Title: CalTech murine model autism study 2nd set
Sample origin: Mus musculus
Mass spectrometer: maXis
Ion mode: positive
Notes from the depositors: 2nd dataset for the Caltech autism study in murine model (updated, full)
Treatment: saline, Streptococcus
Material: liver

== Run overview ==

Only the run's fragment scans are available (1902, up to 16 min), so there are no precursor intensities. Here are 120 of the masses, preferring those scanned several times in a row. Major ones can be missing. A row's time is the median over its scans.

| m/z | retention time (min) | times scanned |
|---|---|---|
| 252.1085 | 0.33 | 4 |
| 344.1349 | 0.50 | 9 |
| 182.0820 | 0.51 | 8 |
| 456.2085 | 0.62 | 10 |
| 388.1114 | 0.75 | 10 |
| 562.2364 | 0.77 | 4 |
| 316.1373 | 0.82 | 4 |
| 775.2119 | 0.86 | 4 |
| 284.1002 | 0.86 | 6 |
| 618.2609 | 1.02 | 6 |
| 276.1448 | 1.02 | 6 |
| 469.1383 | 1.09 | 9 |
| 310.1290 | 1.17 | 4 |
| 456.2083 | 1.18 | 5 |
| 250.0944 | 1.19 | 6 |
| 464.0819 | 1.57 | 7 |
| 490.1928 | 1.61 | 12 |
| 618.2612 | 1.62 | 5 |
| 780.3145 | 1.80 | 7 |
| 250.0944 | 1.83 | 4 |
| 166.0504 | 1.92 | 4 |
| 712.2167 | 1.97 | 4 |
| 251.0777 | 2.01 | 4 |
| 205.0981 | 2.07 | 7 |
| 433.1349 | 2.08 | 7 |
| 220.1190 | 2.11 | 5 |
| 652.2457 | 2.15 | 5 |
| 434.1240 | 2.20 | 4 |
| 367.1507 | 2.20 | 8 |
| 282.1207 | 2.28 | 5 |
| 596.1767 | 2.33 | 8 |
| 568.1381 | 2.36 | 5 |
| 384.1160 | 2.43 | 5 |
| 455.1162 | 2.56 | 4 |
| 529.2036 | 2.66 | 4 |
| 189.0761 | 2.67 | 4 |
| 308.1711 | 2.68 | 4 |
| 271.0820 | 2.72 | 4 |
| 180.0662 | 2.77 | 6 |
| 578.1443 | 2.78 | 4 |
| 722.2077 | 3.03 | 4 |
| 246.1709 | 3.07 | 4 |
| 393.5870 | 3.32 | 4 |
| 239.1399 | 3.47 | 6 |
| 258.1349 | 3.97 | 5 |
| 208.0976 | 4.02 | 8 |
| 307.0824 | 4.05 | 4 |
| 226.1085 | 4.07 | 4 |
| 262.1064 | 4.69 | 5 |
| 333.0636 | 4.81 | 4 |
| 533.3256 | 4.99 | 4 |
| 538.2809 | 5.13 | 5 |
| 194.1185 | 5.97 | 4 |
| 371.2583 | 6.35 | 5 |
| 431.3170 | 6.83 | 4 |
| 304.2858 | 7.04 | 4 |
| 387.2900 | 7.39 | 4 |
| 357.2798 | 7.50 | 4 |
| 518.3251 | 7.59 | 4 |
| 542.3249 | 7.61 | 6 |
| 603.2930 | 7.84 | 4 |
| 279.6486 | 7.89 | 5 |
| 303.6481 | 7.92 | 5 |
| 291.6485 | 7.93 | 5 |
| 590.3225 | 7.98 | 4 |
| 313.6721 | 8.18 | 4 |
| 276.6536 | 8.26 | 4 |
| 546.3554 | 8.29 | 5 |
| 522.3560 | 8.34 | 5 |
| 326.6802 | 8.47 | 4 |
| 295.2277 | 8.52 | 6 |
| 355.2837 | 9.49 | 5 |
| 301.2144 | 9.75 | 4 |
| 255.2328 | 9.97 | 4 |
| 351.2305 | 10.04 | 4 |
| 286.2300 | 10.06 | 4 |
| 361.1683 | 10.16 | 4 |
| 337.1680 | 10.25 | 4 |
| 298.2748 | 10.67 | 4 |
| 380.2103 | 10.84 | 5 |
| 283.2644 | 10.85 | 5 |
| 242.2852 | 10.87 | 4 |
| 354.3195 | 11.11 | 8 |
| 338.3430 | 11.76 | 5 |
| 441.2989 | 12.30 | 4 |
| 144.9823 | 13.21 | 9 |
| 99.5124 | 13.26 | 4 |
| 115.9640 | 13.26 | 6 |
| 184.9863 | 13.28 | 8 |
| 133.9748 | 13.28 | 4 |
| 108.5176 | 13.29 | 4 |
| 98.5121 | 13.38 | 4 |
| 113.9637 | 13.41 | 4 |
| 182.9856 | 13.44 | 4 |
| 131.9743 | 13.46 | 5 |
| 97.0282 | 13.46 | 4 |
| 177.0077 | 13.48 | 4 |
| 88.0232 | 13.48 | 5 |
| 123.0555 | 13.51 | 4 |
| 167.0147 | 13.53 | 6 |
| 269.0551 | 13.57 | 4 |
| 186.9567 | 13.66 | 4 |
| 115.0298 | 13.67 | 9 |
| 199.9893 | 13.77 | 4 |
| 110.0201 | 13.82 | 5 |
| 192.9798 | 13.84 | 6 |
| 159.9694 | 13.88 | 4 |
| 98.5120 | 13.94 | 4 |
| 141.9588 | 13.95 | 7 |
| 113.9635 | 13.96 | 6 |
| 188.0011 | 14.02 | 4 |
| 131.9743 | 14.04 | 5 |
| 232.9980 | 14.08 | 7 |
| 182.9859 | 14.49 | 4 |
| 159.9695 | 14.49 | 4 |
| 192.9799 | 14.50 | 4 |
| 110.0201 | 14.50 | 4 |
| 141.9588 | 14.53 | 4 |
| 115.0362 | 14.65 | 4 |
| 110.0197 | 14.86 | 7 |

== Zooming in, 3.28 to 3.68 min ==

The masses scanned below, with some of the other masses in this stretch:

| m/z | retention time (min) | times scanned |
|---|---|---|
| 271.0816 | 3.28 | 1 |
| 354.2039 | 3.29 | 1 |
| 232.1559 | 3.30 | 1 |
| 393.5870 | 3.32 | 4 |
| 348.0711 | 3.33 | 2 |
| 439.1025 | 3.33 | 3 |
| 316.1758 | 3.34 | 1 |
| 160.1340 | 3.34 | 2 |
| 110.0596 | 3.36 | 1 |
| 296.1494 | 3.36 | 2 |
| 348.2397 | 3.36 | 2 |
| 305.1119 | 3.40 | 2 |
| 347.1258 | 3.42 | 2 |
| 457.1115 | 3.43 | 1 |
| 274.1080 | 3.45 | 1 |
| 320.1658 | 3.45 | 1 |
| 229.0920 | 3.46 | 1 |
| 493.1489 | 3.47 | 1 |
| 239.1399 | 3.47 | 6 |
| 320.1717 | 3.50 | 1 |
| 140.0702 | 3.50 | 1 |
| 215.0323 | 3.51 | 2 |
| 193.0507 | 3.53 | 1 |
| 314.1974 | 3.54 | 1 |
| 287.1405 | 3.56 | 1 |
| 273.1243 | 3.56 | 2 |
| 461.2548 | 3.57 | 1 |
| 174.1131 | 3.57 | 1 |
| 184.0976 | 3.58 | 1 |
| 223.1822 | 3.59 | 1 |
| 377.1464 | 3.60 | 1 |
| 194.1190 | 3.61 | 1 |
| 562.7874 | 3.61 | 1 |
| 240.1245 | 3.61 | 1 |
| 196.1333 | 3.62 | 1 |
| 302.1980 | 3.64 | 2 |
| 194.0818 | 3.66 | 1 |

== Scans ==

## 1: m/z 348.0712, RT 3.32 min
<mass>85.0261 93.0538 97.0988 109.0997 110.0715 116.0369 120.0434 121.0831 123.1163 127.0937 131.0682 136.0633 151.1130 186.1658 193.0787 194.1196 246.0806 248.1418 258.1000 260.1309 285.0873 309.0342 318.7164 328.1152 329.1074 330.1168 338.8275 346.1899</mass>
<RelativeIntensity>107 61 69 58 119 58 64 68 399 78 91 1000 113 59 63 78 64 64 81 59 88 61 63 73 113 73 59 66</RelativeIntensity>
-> Tentative composition C10H15N5O7P+. Estimated probability 0.84.
Assigned peaks: m/z 110.0715 C5H8N3+
Structure candidates for C10H14N5O7P [M+H]+, most likely first: 2'-Adenylic acid, Nc1ncnc2c1ncn2C1OC(CO)C(O)C1OP(=O)(O)O, p=0.08; 3'-AMP, Nc1ncnc2c1ncn2C1OC(CO)C(OP(=O)(O)O)C1O, p=0.05; 7-(5-O-phosphono-ribofuranosyl)-7H-purin-2-amine, N=c1nc2ncn(C3OC(COP(=O)(O)O)C(O)C3O)c2c[nH]1, p=0.04; adenosine 5'-monophosphate, Nc1ncnc2c1ncn2C1OC(COP(=O)(O)O)C(O)C1O, p=0.03; none of these, p=0.80

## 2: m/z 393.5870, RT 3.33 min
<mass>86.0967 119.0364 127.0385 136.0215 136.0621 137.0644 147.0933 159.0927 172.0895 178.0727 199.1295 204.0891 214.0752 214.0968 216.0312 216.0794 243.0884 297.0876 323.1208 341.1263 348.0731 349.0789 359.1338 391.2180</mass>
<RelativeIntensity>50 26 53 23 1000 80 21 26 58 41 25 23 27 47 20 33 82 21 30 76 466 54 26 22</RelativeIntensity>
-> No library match. Formula: undetermined. Small ions: 136.0621 C5H6N5+, 86.0967 C5H12N+.

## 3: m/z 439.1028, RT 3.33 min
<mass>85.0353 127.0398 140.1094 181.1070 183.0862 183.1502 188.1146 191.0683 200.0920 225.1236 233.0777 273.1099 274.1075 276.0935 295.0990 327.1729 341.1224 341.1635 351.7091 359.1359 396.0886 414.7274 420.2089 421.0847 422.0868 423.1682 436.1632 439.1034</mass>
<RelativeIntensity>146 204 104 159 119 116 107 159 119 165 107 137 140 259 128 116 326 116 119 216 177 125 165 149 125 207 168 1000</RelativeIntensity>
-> Tentative composition C17H20N4O8P+. This scan alone may not settle the call.

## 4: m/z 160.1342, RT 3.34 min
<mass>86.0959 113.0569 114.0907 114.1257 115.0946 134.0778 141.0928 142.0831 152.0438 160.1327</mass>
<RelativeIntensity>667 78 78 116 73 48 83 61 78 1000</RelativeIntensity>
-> Tentative composition C8H18NO2+. Estimated probability 0.71. Class: Carboxylic acids and derivatives.
Assigned peaks: m/z 86.0959 C5H12N+ loss of C3H6O2; m/z 114.0907 C6H12NO+ loss of C2H6O; m/z 160.1327 C8H18NO2+ precursor

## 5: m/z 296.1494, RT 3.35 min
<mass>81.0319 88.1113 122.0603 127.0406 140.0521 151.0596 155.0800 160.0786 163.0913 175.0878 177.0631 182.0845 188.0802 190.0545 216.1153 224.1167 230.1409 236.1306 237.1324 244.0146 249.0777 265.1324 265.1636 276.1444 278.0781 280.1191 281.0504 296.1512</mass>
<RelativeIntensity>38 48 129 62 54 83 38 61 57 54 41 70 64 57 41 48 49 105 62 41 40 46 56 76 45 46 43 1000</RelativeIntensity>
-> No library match. Formula: undetermined. Small ions: 122.0603 C7H8NO+.

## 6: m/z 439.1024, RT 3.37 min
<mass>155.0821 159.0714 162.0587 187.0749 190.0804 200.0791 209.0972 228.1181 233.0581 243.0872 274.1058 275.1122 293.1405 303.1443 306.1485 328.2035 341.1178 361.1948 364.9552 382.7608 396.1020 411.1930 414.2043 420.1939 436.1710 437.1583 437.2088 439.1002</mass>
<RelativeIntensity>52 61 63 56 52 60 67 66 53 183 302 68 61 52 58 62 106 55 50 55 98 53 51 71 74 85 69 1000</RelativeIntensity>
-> Tentative composition C17H20N4O8P+. This scan alone may not settle the call.

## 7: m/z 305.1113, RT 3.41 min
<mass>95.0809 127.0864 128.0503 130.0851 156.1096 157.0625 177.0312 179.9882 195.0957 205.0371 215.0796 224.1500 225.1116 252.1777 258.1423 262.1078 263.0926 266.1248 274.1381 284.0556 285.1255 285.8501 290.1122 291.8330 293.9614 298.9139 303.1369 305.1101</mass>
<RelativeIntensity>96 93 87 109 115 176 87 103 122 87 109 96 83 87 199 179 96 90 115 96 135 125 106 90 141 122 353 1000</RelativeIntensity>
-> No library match. Formula: undetermined. Small ions: 128.0503 C9H6N+.

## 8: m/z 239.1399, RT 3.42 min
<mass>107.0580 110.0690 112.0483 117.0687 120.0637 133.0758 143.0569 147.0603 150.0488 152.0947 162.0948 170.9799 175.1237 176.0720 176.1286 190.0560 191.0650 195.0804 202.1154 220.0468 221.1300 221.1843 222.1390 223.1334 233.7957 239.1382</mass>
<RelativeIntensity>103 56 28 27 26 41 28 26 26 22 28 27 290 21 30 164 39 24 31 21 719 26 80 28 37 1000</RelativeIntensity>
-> Tentative composition C12H19N2O3+. Estimated probability 0.80.
Assigned peaks: m/z 133.0758 C8H9N2+; m/z 175.1237 C11H15N2+ loss of CH2O2 + H2O; m/z 221.1300 C12H17N2O2+ loss of H2O; m/z 239.1382 C12H19N2O3+ precursor

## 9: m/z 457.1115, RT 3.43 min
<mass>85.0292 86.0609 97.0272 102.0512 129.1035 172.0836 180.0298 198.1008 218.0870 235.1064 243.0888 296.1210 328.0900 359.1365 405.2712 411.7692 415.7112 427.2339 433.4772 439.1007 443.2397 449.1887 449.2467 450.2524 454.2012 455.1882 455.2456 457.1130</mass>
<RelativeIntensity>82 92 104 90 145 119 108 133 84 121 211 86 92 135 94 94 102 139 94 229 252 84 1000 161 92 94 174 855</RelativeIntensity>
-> Tentative composition C17H22N4O9P+. This scan alone may not settle the call.

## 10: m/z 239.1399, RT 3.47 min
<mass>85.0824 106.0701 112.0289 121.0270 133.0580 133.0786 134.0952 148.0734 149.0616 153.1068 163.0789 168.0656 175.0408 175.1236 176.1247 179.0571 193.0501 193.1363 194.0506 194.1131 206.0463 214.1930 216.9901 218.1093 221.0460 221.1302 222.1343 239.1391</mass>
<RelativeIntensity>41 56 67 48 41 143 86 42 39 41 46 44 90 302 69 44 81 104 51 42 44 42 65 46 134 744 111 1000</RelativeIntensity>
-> Tentative composition C12H19N2O3+.

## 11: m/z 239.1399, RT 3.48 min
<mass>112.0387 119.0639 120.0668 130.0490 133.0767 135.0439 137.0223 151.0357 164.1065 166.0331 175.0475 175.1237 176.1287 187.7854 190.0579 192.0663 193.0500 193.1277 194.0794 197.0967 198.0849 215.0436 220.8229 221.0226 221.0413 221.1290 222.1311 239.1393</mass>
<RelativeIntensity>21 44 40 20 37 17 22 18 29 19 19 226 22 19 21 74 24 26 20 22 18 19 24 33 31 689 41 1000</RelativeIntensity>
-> Likely formula C12H18N2O3 ([M+H]+, ion C12H19N2O3+). This scan alone may not settle the call. Estimated probability 0.91.
Assigned peaks: m/z 133.0767 C8H9N2+; m/z 164.1065 C10H14NO+ loss of C2H5NO2; m/z 175.1237 C11H15N2+ loss of CH2O2 + H2O; m/z 221.1290 C12H17N2O2+ loss of H2O; m/z 239.1393 C12H19N2O3+ precursor

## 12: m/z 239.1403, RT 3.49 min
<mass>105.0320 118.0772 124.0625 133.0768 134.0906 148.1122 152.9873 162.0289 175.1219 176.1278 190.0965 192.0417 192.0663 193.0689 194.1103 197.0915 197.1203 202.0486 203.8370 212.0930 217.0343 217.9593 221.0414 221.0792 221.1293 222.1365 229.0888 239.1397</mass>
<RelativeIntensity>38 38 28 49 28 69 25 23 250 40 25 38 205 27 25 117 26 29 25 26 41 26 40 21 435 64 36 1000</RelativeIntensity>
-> Likely formula C12H18N2O3 ([M+H]+, ion C12H19N2O3+). This scan alone may not settle the call. Estimated probability 0.77.
Assigned peaks: m/z 133.0768 C8H9N2+; m/z 148.1122 C10H14N+ loss of C2H5NO3; m/z 197.0915 C9H13N2O3+ loss of C3H6; m/z 221.1293 C12H17N2O2+ loss of H2O; m/z 222.1365 C12H18N2O2+•; m/z 239.1397 C12H19N2O3+ precursor

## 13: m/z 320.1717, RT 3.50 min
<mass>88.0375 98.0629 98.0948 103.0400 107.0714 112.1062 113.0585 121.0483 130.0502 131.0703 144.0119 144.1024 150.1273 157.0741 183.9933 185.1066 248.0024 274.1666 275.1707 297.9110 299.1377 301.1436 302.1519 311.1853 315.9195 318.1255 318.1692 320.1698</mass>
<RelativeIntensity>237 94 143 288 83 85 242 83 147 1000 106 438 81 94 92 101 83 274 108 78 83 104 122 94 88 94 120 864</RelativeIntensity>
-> Tentative composition C14H26NO7+. This scan alone may not settle the call. Estimated probability 0.66.
Assigned peaks: m/z 103.0400 C4H7O3+; m/z 107.0714 C4H11O3+; m/z 130.0502 C5H8NO3+; m/z 131.0703 C6H11O3+; m/z 144.1024 C7H14NO2+; m/z 150.1273 C10H16N+; m/z 274.1666 C13H24NO5+ loss of CH2O2; m/z 320.1698 C14H26NO7+ precursor

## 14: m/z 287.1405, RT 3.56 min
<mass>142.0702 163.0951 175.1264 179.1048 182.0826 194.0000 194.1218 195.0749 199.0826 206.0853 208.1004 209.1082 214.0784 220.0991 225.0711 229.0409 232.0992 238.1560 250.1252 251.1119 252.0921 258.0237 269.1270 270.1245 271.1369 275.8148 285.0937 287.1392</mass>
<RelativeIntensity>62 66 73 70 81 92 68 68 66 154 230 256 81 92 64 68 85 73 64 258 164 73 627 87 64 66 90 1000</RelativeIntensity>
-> Likely formula C16H18N2O3 ([M+H]+, ion C16H19N2O3+).

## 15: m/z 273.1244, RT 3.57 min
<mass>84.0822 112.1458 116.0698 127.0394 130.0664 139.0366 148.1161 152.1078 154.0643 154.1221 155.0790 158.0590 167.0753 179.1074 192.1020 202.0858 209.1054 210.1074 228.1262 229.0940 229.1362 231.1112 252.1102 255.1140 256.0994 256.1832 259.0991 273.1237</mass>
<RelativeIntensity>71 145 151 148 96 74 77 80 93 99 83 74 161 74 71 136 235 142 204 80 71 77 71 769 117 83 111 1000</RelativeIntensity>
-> Likely formula C15H16N2O3 ([M+H]+, ion C15H17N2O3+). Estimated probability 0.85.
Assigned peaks: m/z 127.0394 C6H7O3+; m/z 130.0664 C9H8N+; m/z 152.1078 C9H14NO+; m/z 179.1074 C11H15O2+ loss of C4H2N2O; m/z 192.1020 C11H14NO2+ loss of C4H3NO; m/z 202.0858 C12H12NO2+ loss of C3H5NO; m/z 209.1054 C11H15NO3+•; m/z 228.1262 C14H16N2O+•; m/z 255.1140 C15H15N2O2+ loss of H2O; m/z 273.1237 C15H17N2O3+ precursor
Structure candidates for C15H16N2O3 [M+H]+, most likely first: 2-morpholin-4-yl-5-pyrrol-1-ylbenzoic acid, O=C(O)c1cc(-n2cccc2)ccc1N1CCOCC1, p=0.21; none of these, p=0.79

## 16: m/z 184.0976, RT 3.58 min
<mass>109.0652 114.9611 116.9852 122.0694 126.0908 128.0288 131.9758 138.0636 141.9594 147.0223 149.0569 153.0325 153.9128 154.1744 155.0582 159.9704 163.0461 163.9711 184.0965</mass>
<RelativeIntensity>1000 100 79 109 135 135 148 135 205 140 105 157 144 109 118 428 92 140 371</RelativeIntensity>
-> Likely formula C9H13NO3 ([M+H]+, ion C9H14NO3+).

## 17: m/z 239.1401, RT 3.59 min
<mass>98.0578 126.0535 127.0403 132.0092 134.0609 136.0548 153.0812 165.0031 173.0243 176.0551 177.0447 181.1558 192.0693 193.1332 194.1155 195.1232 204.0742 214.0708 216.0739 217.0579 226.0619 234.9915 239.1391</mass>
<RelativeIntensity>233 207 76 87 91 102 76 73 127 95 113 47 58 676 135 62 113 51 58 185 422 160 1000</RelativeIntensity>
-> The ion is C12H19N2O3+. This scan alone may not settle the call.

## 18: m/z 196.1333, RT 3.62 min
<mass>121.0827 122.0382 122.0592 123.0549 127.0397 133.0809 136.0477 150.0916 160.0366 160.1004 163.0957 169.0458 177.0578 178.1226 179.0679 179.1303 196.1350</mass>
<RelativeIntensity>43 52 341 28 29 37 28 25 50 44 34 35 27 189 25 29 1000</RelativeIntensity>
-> Tentative composition C11H18NO2+.

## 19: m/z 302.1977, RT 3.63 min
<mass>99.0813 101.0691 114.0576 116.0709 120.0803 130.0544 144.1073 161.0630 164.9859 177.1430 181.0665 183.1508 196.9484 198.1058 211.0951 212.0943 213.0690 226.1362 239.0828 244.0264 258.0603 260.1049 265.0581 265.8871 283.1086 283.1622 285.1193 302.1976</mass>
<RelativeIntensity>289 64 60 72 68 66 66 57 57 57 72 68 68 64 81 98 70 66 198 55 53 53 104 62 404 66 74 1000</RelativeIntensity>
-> Tentative composition C15H28NO5+. This scan alone may not settle the call.

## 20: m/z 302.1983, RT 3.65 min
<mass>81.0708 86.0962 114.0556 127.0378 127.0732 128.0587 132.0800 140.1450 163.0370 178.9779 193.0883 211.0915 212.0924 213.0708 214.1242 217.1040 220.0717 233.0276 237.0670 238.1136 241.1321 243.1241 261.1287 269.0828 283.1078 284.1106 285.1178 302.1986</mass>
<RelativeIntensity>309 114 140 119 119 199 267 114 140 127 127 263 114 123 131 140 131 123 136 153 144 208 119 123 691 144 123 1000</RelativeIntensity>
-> Tentative composition C15H28NO5+. This scan alone may not settle the call. Some main peaks are unassigned, so the spectrum may be mixed.

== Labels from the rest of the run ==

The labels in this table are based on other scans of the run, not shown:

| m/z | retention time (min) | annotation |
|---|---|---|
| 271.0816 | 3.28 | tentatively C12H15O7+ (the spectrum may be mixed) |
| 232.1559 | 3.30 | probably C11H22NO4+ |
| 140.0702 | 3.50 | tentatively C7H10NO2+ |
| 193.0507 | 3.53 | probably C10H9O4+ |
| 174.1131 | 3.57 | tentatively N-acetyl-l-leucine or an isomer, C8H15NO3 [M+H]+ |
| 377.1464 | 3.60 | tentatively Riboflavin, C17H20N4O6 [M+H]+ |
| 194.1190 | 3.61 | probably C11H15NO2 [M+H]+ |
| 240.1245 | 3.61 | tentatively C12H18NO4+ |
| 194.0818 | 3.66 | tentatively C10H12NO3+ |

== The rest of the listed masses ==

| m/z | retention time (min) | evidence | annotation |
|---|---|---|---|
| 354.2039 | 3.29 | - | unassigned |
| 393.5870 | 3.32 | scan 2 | unassigned |
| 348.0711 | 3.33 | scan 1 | tentatively C10H15N5O7P+ |
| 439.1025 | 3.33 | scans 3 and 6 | tentatively C17H20N4O8P+ |
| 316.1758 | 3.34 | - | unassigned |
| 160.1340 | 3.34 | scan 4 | tentatively C8H18NO2+ |
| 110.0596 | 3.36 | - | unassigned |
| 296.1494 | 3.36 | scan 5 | unassigned |
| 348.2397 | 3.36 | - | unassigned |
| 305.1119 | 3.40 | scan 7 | unassigned |
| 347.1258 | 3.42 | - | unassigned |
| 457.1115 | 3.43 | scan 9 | tentatively C17H22N4O9P+ |
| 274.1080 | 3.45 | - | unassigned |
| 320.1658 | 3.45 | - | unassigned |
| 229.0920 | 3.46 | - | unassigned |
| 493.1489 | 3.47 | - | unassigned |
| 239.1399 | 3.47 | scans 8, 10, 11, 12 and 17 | probably C12H18N2O3 [M+H]+ |
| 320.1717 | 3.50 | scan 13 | tentatively C14H26NO7+ |
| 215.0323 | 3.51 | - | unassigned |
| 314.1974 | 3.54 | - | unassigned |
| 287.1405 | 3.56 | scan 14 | probably C16H18N2O3 [M+H]+ |
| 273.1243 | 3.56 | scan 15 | probably C15H16N2O3 [M+H]+ |
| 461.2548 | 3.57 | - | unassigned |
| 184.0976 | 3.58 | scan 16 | probably C9H13NO3 [M+H]+ |
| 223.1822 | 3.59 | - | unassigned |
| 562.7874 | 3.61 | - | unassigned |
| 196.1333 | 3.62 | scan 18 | tentatively C11H18NO2+ |
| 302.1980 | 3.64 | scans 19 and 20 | tentatively C15H28NO5+ |